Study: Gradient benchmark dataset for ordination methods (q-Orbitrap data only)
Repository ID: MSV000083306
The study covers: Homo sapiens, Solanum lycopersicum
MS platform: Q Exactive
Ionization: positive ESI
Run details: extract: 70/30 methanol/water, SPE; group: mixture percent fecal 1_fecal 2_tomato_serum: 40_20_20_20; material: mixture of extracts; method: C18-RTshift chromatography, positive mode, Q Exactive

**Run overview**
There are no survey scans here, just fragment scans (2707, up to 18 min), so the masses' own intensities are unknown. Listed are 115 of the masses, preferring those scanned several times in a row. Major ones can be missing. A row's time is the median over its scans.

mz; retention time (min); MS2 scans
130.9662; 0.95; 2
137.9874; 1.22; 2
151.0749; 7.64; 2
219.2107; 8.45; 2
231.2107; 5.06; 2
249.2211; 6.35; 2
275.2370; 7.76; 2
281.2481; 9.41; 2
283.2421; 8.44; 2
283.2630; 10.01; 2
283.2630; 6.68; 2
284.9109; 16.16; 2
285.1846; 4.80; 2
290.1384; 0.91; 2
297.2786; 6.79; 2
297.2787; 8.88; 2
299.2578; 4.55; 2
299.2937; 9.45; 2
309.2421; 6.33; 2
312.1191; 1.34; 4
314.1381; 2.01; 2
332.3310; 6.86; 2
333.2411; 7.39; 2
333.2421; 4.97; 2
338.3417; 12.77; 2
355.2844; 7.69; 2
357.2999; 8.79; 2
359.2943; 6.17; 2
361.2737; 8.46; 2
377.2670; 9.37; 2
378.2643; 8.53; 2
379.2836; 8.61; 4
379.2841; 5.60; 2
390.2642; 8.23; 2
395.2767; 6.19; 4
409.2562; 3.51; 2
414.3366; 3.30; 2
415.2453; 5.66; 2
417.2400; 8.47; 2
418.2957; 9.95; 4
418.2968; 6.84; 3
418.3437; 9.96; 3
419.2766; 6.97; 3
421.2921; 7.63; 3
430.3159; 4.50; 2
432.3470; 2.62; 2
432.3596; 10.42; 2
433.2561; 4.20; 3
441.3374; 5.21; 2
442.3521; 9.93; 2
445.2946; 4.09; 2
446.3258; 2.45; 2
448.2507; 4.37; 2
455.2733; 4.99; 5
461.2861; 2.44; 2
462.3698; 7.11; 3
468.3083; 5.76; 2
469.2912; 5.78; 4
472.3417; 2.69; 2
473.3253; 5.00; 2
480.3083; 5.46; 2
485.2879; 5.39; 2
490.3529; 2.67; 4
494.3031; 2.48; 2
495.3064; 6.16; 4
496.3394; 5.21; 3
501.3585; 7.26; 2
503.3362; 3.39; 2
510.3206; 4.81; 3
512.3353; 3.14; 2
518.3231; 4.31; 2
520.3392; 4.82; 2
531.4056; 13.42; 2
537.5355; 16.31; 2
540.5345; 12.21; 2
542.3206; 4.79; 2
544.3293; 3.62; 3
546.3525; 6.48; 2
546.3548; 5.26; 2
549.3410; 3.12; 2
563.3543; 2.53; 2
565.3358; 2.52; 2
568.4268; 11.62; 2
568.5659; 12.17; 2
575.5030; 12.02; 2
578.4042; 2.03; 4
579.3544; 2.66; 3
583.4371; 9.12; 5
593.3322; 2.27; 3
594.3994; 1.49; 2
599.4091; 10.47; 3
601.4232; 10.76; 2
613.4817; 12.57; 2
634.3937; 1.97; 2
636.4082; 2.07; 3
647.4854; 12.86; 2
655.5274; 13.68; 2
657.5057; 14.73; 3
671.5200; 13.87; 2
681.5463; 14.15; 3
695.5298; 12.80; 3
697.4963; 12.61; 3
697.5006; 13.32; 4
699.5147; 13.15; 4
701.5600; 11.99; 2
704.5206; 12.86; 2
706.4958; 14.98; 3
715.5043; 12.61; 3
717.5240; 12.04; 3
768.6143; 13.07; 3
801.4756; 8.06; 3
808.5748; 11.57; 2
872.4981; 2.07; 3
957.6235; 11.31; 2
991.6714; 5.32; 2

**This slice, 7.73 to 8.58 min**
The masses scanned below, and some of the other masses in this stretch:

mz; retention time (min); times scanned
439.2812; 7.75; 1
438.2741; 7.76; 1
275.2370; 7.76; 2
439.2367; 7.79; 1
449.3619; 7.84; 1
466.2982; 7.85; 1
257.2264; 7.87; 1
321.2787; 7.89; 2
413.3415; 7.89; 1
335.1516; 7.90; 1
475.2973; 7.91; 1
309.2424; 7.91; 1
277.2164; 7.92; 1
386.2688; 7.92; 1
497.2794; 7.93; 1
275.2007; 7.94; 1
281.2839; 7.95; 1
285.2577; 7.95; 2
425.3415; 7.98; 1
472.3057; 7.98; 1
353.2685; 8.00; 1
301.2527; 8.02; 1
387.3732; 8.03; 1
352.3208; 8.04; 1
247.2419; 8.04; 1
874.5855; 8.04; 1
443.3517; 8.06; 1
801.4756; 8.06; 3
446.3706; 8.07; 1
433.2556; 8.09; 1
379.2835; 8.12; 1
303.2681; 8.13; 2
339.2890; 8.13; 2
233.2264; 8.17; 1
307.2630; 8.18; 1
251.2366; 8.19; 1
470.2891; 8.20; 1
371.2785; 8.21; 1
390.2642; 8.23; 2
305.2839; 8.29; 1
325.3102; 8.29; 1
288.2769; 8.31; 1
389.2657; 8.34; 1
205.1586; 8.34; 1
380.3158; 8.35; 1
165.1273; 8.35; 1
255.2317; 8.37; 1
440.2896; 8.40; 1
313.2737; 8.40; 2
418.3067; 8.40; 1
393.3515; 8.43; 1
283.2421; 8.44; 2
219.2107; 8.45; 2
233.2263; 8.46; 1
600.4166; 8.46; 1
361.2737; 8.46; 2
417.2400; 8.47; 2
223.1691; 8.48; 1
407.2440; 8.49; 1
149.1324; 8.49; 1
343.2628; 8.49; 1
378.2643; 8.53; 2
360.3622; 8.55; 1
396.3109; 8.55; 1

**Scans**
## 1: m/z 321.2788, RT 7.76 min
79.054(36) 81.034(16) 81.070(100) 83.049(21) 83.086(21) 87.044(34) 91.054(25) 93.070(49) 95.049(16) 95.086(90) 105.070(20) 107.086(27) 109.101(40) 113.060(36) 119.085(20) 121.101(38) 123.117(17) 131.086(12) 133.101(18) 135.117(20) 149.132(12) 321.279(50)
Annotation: The ion is C21H37O2+. (p = 1.00).
Fragment ions:
79.054 = C6H7+
81.034 = C5H5O+
81.070 = C6H9+
83.049 = C5H7O+
83.086 = C6H11+
87.044 = C4H7O2+
91.054 = C7H7+
93.070 = C7H9+
95.049 = C6H7O+
95.086 = C7H11+
105.070 = C8H9+
107.086 = C8H11+
109.101 = C8H13+
113.060 = C6H9O2+
119.085 = C9H11+
131.086 = C10H11+
149.132 = C11H17+
321.279 = C21H37O2+ precursor

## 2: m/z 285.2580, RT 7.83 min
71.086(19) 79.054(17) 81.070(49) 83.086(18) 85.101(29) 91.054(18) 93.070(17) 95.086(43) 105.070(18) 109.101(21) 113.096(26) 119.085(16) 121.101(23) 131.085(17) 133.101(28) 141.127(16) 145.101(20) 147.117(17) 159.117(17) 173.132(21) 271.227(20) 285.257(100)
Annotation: The ion is C21H33+. (p = 1.00).
Fragment ions:
71.086 = C5H11+
79.054 = C6H7+
81.070 = C6H9+
83.086 = C6H11+
85.101 = C6H13+
91.054 = C7H7+
93.070 = C7H9+
95.086 = C7H11+
105.070 = C8H9+
109.101 = C8H13+
119.085 = C9H11+
131.085 = C10H11+
145.101 = C11H13+
147.117 = C11H15+
159.117 = C12H15+
173.132 = C13H17+
285.257 = C21H33+ precursor

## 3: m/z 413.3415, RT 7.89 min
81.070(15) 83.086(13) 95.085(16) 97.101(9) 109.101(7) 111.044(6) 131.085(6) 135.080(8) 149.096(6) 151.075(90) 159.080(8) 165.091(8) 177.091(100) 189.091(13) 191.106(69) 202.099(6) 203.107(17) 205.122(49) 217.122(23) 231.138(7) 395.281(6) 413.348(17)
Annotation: The ion is C28H45O2+. (p = 0.99). Likely class: Prenol lipids.
Fragment ions:
81.070 = C6H9+
83.086 = C6H11+
95.085 = C7H11+
97.101 = C7H13+
109.101 = C8H13+
111.044 = C6H7O2+
131.085 = C10H11+
135.080 = C9H11O+
149.096 = C10H13O+
151.075 = C9H11O2+
159.080 = C11H11O+
165.091 = C10H13O2+
177.091 = C11H13O2+
189.091 = C12H13O2+
191.106 = C12H15O2+
203.107 = C13H15O2+
205.122 = C13H17O2+
217.122 = C14H17O2+
231.138 = C15H19O2+

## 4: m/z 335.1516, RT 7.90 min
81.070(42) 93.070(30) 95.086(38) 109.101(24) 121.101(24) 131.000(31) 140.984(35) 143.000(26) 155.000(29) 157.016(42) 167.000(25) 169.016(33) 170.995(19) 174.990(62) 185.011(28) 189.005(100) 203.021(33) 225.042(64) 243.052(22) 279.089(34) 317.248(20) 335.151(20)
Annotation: Likely nickel adduct ion: NiC18H29O2+. A better scan would help confirm this. (p = 0.86)

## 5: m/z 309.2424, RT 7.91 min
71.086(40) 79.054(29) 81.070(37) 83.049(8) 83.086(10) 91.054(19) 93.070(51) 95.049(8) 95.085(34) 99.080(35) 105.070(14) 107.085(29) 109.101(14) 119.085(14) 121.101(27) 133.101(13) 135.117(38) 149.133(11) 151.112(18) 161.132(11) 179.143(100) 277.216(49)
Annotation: A weak lead: FA 18:3;O methyl ester, C19H32O3, [M+H]+. (p = 0.65).
Fragment ions:
71.086 = C5H11+
79.054 = C6H7+
81.070 = C6H9+
83.049 = C5H7O+
83.086 = C6H11+
91.054 = C7H7+
93.070 = C7H9+
95.049 = C6H7O+
95.085 = C7H11+
99.080 = C6H11O+
105.070 = C8H9+
107.085 = C8H11+
109.101 = C8H13+
119.085 = C9H11+
149.133 = C11H17+
151.112 = C10H15O+
161.132 = C12H17+
179.143 = C12H19O+
277.216 = C18H29O2+ loss of CH4O

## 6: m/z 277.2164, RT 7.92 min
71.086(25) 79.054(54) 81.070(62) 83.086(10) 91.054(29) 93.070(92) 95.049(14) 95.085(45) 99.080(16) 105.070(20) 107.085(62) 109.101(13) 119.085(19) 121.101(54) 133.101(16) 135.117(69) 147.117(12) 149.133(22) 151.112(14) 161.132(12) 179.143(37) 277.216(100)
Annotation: The ion is C18H29O2+. May be an in-source fragment. (p = 1.00).
Fragment ions:
71.086 = C5H11+
79.054 = C6H7+
81.070 = C6H9+
83.086 = C6H11+
91.054 = C7H7+
93.070 = C7H9+
95.049 = C6H7O+
95.085 = C7H11+
99.080 = C6H11O+
105.070 = C8H9+
107.085 = C8H11+
109.101 = C8H13+
119.085 = C9H11+
147.117 = C11H15+
149.133 = C11H17+
151.112 = C10H15O+
161.132 = C12H17+
179.143 = C12H19O+ loss of C6H10O
277.216 = C18H29O2+ precursor

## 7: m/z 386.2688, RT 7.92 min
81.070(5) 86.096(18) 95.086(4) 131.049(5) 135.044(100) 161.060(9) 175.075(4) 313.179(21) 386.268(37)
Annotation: Tentatively CC(C)CNC(=O)C=CCCCCCCCCC=Cc1ccc2c(c1)OCO2 or a related isomer (C24H35NO3, [M+H]+). (p = 0.53). Likely class: Benzodioxoles.
Fragment ions:
81.070 = C6H9+
86.096 = C5H12N+
95.086 = C7H11+
131.049 = C9H7O+
135.044 = C8H7O2+
161.060 = C10H9O2+
175.075 = C11H11O2+
313.179 = C20H25O3+ loss of C4H11N
386.268 = C24H36NO3+ precursor
Possible structures for C24H35NO3 [M+H]+ (probability):
39% CC(C)CNC(=O)C=CCCCCCCCCC=Cc1ccc2c(c1)OCO2
61% something else

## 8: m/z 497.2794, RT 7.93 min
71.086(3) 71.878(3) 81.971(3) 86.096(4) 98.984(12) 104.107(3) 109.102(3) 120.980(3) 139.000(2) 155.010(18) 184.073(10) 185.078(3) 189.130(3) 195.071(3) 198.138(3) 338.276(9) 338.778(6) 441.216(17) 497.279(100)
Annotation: Neutral losses: C4H8 to 441.216. Low-mass fragments fit 104.107 C5H14NO+, 86.096 C5H12N+, 71.086 C5H11+. Formula: undetermined. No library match.

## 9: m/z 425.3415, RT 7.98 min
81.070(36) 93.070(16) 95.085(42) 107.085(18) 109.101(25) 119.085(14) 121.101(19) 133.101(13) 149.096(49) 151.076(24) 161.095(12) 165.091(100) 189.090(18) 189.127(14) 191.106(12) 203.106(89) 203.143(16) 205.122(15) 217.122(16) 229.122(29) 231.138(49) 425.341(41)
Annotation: The ion is C29H45O2+. (p = 0.96). Likely class: Prenol lipids.
Fragment ions:
81.070 = C6H9+
93.070 = C7H9+
95.085 = C7H11+
107.085 = C8H11+
109.101 = C8H13+
119.085 = C9H11+
149.096 = C10H13O+
151.076 = C9H11O2+
161.095 = C11H13O+
165.091 = C10H13O2+
189.090 = C12H13O2+
189.127 = C13H17O+
191.106 = C12H15O2+
203.106 = C13H15O2+
203.143 = C14H19O+
205.122 = C13H17O2+
217.122 = C14H17O2+
229.122 = C15H17O2+
231.138 = C15H19O2+
425.341 = C29H45O2+ precursor
Possible structures (probability):
12% CC(C)=CCCC(C)CCCC(C)=CCCC1(C)C=Cc2c(C)c(O)c(C)c(C)c2O1 as [M+H]+ (in silico)
4% CC(=CCCC(C)(O)C=Cc1c(C)c(O)c(C)c(C)c1O)CCC=C(C)CCCC(C)C as [M+H-H2O]+
84% something else

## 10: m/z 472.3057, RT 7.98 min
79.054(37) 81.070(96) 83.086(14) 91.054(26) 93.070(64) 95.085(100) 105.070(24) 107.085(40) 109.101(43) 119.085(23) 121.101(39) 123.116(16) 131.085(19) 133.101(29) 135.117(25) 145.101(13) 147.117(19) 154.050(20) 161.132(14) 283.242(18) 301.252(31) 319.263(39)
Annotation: The ion is C28H42NO5+. (p = 0.95).
Fragment ions:
79.054 = C6H7+
81.070 = C6H9+
83.086 = C6H11+
91.054 = C7H7+
93.070 = C7H9+
95.085 = C7H11+
105.070 = C8H9+
107.085 = C8H11+
109.101 = C8H13+
119.085 = C9H11+
131.085 = C10H11+
145.101 = C11H13+
147.117 = C11H15+
154.050 = C7H8NO3+
161.132 = C12H17+
283.242 = C21H31+
301.252 = C21H33O+
319.263 = C21H35O2+

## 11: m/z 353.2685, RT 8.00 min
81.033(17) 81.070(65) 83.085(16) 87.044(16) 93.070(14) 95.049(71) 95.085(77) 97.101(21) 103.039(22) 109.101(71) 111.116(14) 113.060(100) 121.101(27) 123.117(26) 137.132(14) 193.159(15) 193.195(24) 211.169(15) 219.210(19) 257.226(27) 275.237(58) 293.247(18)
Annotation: The ion is C21H37O4+. May be an in-source fragment. (p = 1.00).
Fragment ions:
81.033 = C5H5O+
81.070 = C6H9+
83.085 = C6H11+
87.044 = C4H7O2+
93.070 = C7H9+
95.049 = C6H7O+
95.085 = C7H11+
97.101 = C7H13+
103.039 = C4H7O3+
109.101 = C8H13+
111.116 = C8H15+
113.060 = C6H9O2+
137.132 = C10H17+
193.159 = C13H21O+
193.195 = C14H25+
211.169 = C13H23O2+
219.210 = C16H27+
257.226 = C19H29+
275.237 = C19H31O+ loss of C2H6O3
293.247 = C19H33O2+ loss of C2H4O2

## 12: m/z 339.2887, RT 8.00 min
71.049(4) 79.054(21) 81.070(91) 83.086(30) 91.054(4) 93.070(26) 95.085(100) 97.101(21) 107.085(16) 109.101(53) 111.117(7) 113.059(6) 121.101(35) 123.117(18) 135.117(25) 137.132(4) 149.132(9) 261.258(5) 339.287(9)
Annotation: C21H39O3+; most likely C21H40O4 as [M+H-H2O]+. No structure assigned. (p = 0.94). Likely class: Glycerolipids.
Fragment ions:
71.049 = C4H7O+
79.054 = C6H7+
81.070 = C6H9+
83.086 = C6H11+
91.054 = C7H7+
93.070 = C7H9+
95.085 = C7H11+
97.101 = C7H13+
107.085 = C8H11+
109.101 = C8H13+
111.117 = C8H15+
113.059 = C6H9O2+
137.132 = C10H17+
149.132 = C11H17+
261.258 = C19H33+ loss of C2H6O3
339.287 = C21H39O3+ precursor

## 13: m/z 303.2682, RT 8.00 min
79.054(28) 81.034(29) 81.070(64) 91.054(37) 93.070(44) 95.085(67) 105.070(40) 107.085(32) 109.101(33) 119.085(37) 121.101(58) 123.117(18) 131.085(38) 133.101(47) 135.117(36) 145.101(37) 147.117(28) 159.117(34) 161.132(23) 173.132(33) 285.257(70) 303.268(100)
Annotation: The ion is C21H35O+. (p = 1.00).
Fragment ions:
79.054 = C6H7+
81.034 = C5H5O+
81.070 = C6H9+
91.054 = C7H7+
93.070 = C7H9+
95.085 = C7H11+
105.070 = C8H9+
107.085 = C8H11+
109.101 = C8H13+
119.085 = C9H11+
131.085 = C10H11+
145.101 = C11H13+
147.117 = C11H15+
159.117 = C12H15+
161.132 = C12H17+
173.132 = C13H17+
285.257 = C21H33+ loss of H2O
303.268 = C21H35O+ precursor

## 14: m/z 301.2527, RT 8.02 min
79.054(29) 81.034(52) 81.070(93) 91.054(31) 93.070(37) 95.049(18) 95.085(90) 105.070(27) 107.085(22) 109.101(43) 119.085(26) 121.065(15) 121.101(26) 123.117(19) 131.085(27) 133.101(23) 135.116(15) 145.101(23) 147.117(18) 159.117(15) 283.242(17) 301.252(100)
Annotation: The ion is C21H33O+. (p = 0.99).
Fragment ions:
79.054 = C6H7+
81.034 = C5H5O+
81.070 = C6H9+
91.054 = C7H7+
93.070 = C7H9+
95.049 = C6H7O+
95.085 = C7H11+
105.070 = C8H9+
107.085 = C8H11+
109.101 = C8H13+
119.085 = C9H11+
121.065 = C8H9O+
131.085 = C10H11+
145.101 = C11H13+
147.117 = C11H15+
159.117 = C12H15+
283.242 = C21H31+ loss of H2O
301.252 = C21H33O+ precursor

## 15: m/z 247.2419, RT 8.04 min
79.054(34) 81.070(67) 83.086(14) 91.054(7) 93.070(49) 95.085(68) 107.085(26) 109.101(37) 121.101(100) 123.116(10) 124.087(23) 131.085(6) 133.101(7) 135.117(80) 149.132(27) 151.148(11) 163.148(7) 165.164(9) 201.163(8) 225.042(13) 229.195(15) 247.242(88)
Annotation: The ion is C18H31+. (p = 1.00).
Fragment ions:
79.054 = C6H7+
81.070 = C6H9+
83.086 = C6H11+
91.054 = C7H7+
93.070 = C7H9+
95.085 = C7H11+
107.085 = C8H11+
109.101 = C8H13+
149.132 = C11H17+ loss of C7H14
151.148 = C11H19+ loss of C7H12
163.148 = C12H19+ loss of C6H12
165.164 = C12H21+ loss of C6H10
247.242 = C18H31+ precursor

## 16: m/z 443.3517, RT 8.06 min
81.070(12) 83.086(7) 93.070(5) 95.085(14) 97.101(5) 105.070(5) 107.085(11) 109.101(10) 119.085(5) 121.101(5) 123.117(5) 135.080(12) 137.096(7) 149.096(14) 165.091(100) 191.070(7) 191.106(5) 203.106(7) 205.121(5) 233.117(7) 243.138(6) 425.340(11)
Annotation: The ion is C29H47O3+. (p = 1.00). Likely class: Prenol lipids.
Fragment ions:
81.070 = C6H9+
83.086 = C6H11+
93.070 = C7H9+
95.085 = C7H11+
97.101 = C7H13+
105.070 = C8H9+
107.085 = C8H11+
109.101 = C8H13+
119.085 = C9H11+
135.080 = C9H11O+
137.096 = C9H13O+
149.096 = C10H13O+
165.091 = C10H13O2+
191.070 = C11H11O3+
191.106 = C12H15O2+
203.106 = C13H15O2+
205.121 = C13H17O2+
233.117 = C14H17O3+
243.138 = C16H19O2+
425.340 = C29H45O2+ loss of H2O

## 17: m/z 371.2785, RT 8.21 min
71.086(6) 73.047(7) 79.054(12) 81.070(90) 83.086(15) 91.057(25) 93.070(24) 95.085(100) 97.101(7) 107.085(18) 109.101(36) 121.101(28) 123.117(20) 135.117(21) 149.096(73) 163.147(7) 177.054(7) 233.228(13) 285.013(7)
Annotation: C21H39O5+; most likely C21H38O5 as [M+H]+. No structure assigned. (p = 0.74). Likely class: Fatty Acyls.
Fragment ions:
71.086 = C5H11+
79.054 = C6H7+
81.070 = C6H9+
83.086 = C6H11+
93.070 = C7H9+
95.085 = C7H11+
97.101 = C7H13+
107.085 = C8H11+
109.101 = C8H13+
149.096 = C10H13O+
163.147 = C12H19+

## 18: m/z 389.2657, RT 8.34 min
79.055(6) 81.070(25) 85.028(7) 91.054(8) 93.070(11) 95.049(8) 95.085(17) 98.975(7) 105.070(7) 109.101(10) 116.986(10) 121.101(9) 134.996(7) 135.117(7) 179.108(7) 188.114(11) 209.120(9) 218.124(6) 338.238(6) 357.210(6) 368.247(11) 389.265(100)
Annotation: Best ion formula, uncertain: C22H38NaO4+. (p = 0.54).
Fragment ions:
79.055 = C6H7+
81.070 = C6H9+
85.028 = C4H5O2+
91.054 = C7H7+
93.070 = C7H9+
95.049 = C6H7O+
95.085 = C7H11+
105.070 = C8H9+
109.101 = C8H13+
389.265 = C22H38NaO4+ precursor

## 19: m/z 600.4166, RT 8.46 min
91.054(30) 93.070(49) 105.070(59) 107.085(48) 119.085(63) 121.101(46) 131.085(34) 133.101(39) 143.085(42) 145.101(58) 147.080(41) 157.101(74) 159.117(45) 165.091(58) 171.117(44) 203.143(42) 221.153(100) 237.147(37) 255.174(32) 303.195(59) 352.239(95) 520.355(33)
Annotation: Low-mass fragments fit 171.117 C13H15+, 165.091 C10H13O2+, 159.117 C12H15+, 157.101 C12H13+, 145.101 C11H13+, 143.085 C11H11+, 131.085 C10H11+, 119.085 C9H11+, 107.085 C8H11+, 105.070 C8H9+, 93.070 C7H9+, 91.054 C7H7+. Formula: undetermined. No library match.

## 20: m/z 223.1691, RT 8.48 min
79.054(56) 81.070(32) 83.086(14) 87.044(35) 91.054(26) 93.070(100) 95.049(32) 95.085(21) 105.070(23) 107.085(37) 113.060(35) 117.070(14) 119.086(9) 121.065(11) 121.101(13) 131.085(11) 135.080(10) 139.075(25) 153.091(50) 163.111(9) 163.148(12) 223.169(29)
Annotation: A weak lead: FA 14:3, C14H22O2, [M+H]+. (p = 0.66).
Fragment ions:
79.054 = C6H7+
81.070 = C6H9+
83.086 = C6H11+
87.044 = C4H7O2+
91.054 = C7H7+
93.070 = C7H9+
95.049 = C6H7O+
95.085 = C7H11+
105.070 = C8H9+
107.085 = C8H11+
113.060 = C6H9O2+
117.070 = C9H9+
119.086 = C9H11+
121.065 = C8H9O+
135.080 = C9H11O+ loss of C5H12O
139.075 = C8H11O2+ loss of C6H12
153.091 = C9H13O2+ loss of C5H10
163.111 = C11H15O+ loss of C3H8O
163.148 = C12H19+ loss of C2H4O2
223.169 = C14H23O2+ precursor

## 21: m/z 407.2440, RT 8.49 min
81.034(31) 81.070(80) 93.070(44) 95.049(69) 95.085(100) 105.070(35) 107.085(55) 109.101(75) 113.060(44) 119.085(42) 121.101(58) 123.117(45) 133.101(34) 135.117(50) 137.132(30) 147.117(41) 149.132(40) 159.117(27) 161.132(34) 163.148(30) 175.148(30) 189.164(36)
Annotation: Tentative formulas, best first: C24H31N4O2+ 0.70; C23H35O6+ 0.16. The first would be C24H30N4O2 as [M+H]+. If C24H31N4O2+: fragments: 189.164 C14H21+, 175.148 C13H19+, 163.148 C12H19+, 161.132 C12H17+, 159.117 C12H15+, 149.132 C11H17+, 147.117 C11H15+, 137.132 C10H17+, 119.085 C9H11+, 113.060 C6H9O2+, 109.101 C8H13+, 107.085 C8H11+, 105.070 C8H9+, 95.085 C7H11+, 95.049 C6H7O+, 93.070 C7H9+, 81.070 C6H9+, 81.034 C5H5O+. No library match.

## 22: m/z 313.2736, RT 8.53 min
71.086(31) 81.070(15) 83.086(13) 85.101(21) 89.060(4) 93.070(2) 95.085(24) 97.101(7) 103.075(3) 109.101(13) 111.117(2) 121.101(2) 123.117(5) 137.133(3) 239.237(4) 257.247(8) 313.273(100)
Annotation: Likely the lipid MG 16:0 (C19H38O4, [M+H-H2O]+). (p = 0.89).
Fragment ions:
71.086 = C5H11+
81.070 = C6H9+
83.086 = C6H11+
85.101 = C6H13+
93.070 = C7H9+
95.085 = C7H11+
97.101 = C7H13+
103.075 = C5H11O2+
109.101 = C8H13+
111.117 = C8H15+
137.133 = C10H17+
239.237 = C16H31O+ loss of C3H6O2
257.247 = C16H33O2+ loss of C3H4O
313.273 = C19H37O3+ precursor

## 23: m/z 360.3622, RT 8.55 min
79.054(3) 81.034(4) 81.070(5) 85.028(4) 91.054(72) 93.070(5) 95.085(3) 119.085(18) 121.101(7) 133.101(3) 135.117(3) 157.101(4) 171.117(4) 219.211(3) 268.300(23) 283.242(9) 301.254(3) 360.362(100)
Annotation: Likely Cetalkonium, CCCCCCCCCCCCCCCC[N+](C)(C)Cc1ccccc1 or a close isomer (C25H46N, [M]+). (p = 0.81). Likely class: Benzene and substituted derivatives.
Fragment ions:
79.054 = C6H7+
81.070 = C6H9+
91.054 = C7H7+
93.070 = C7H9+
95.085 = C7H11+
119.085 = C9H11+
219.211 = C16H27+
268.300 = C18H38N+ loss of C7H8
360.362 = C25H46N+ precursor

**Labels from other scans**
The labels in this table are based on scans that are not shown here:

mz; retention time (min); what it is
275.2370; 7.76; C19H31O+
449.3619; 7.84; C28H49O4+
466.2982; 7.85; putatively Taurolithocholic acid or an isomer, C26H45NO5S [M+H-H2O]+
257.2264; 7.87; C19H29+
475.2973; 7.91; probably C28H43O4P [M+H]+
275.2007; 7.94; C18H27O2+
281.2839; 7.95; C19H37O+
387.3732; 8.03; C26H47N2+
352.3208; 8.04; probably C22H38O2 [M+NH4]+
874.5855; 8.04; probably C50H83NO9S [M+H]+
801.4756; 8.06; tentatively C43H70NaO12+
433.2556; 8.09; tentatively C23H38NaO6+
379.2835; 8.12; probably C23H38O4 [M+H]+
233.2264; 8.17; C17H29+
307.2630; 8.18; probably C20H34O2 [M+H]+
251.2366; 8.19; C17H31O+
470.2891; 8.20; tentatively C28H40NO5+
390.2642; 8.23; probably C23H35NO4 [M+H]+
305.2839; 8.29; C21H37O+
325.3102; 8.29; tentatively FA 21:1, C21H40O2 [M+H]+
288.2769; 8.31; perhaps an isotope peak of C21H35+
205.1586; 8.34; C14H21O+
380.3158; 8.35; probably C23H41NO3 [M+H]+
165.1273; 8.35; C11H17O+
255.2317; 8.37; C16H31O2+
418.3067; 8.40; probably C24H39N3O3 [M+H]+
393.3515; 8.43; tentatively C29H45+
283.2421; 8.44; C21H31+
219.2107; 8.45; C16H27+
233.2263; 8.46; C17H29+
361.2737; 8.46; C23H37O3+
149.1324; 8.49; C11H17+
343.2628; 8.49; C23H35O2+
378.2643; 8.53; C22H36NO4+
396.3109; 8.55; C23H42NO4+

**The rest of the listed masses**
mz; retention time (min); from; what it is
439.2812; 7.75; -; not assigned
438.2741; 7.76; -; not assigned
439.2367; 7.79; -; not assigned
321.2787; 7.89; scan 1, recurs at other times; C21H37O2+ (perhaps background, or a peak's tail)
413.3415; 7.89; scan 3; C28H45O2+
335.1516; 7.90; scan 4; probably a nickel adduct ion
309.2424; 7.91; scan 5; tentatively FA 18:3;O methyl ester, C19H32O3 [M+H]+
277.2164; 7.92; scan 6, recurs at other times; C18H29O2+ (perhaps background, or a peak's tail)
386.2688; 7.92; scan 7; tentatively CC(C)CNC(=O)C=CCCCCCCCCC=Cc1ccc2c(c1)OCO2 or an isomer, C24H35NO3 [M+H]+
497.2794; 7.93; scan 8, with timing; probably [M+Na]+ of the molecule that gives 475.2973 (C28H43O4P)
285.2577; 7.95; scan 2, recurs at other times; C21H33+ (perhaps background, or a peak's tail)
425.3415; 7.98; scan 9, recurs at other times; C29H45O2+ (perhaps background, or a peak's tail)
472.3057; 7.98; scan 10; C28H42NO5+
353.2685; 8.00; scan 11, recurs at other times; C21H37O4+ (perhaps background, or a peak's tail)
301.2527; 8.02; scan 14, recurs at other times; C21H33O+ (perhaps background, or a peak's tail)
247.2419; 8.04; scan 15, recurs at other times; C18H31+ (perhaps background, or a peak's tail)
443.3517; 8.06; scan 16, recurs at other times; C29H47O3+ (perhaps background, or a peak's tail)
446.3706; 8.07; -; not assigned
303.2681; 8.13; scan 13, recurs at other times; C21H35O+ (perhaps background, or a peak's tail)
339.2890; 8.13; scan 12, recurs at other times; probably C21H40O4 [M+H-H2O]+ (perhaps background, or a peak's tail)
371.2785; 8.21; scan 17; probably C21H38O5 [M+H]+
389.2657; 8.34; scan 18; tentatively C22H38NaO4+
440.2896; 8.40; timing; probably [M+Na]+ of the molecule that gives 418.3067 (C24H39N3O3)
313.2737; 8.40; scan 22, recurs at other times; likely MG 16:0, C19H38O4 [M+H-H2O]+ (perhaps background, or a peak's tail)
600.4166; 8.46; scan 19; not assigned
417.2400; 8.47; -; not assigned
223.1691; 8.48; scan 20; tentatively FA 14:3, C14H22O2 [M+H]+
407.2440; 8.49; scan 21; not assigned
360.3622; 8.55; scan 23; likely Cetalkonium or an isomer, C25H46N [M]+, usually a lab contaminant

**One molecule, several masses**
- At 7.91 min, 2 masses probably come from one molecule, C28H43O4P: 475.2973 [M+H]+ and 497.2794 [M+Na]+.
- At 8.40 min, 2 masses probably come from one molecule, C24H39N3O3: 418.3067 [M+H]+ and 440.2896 [M+Na]+.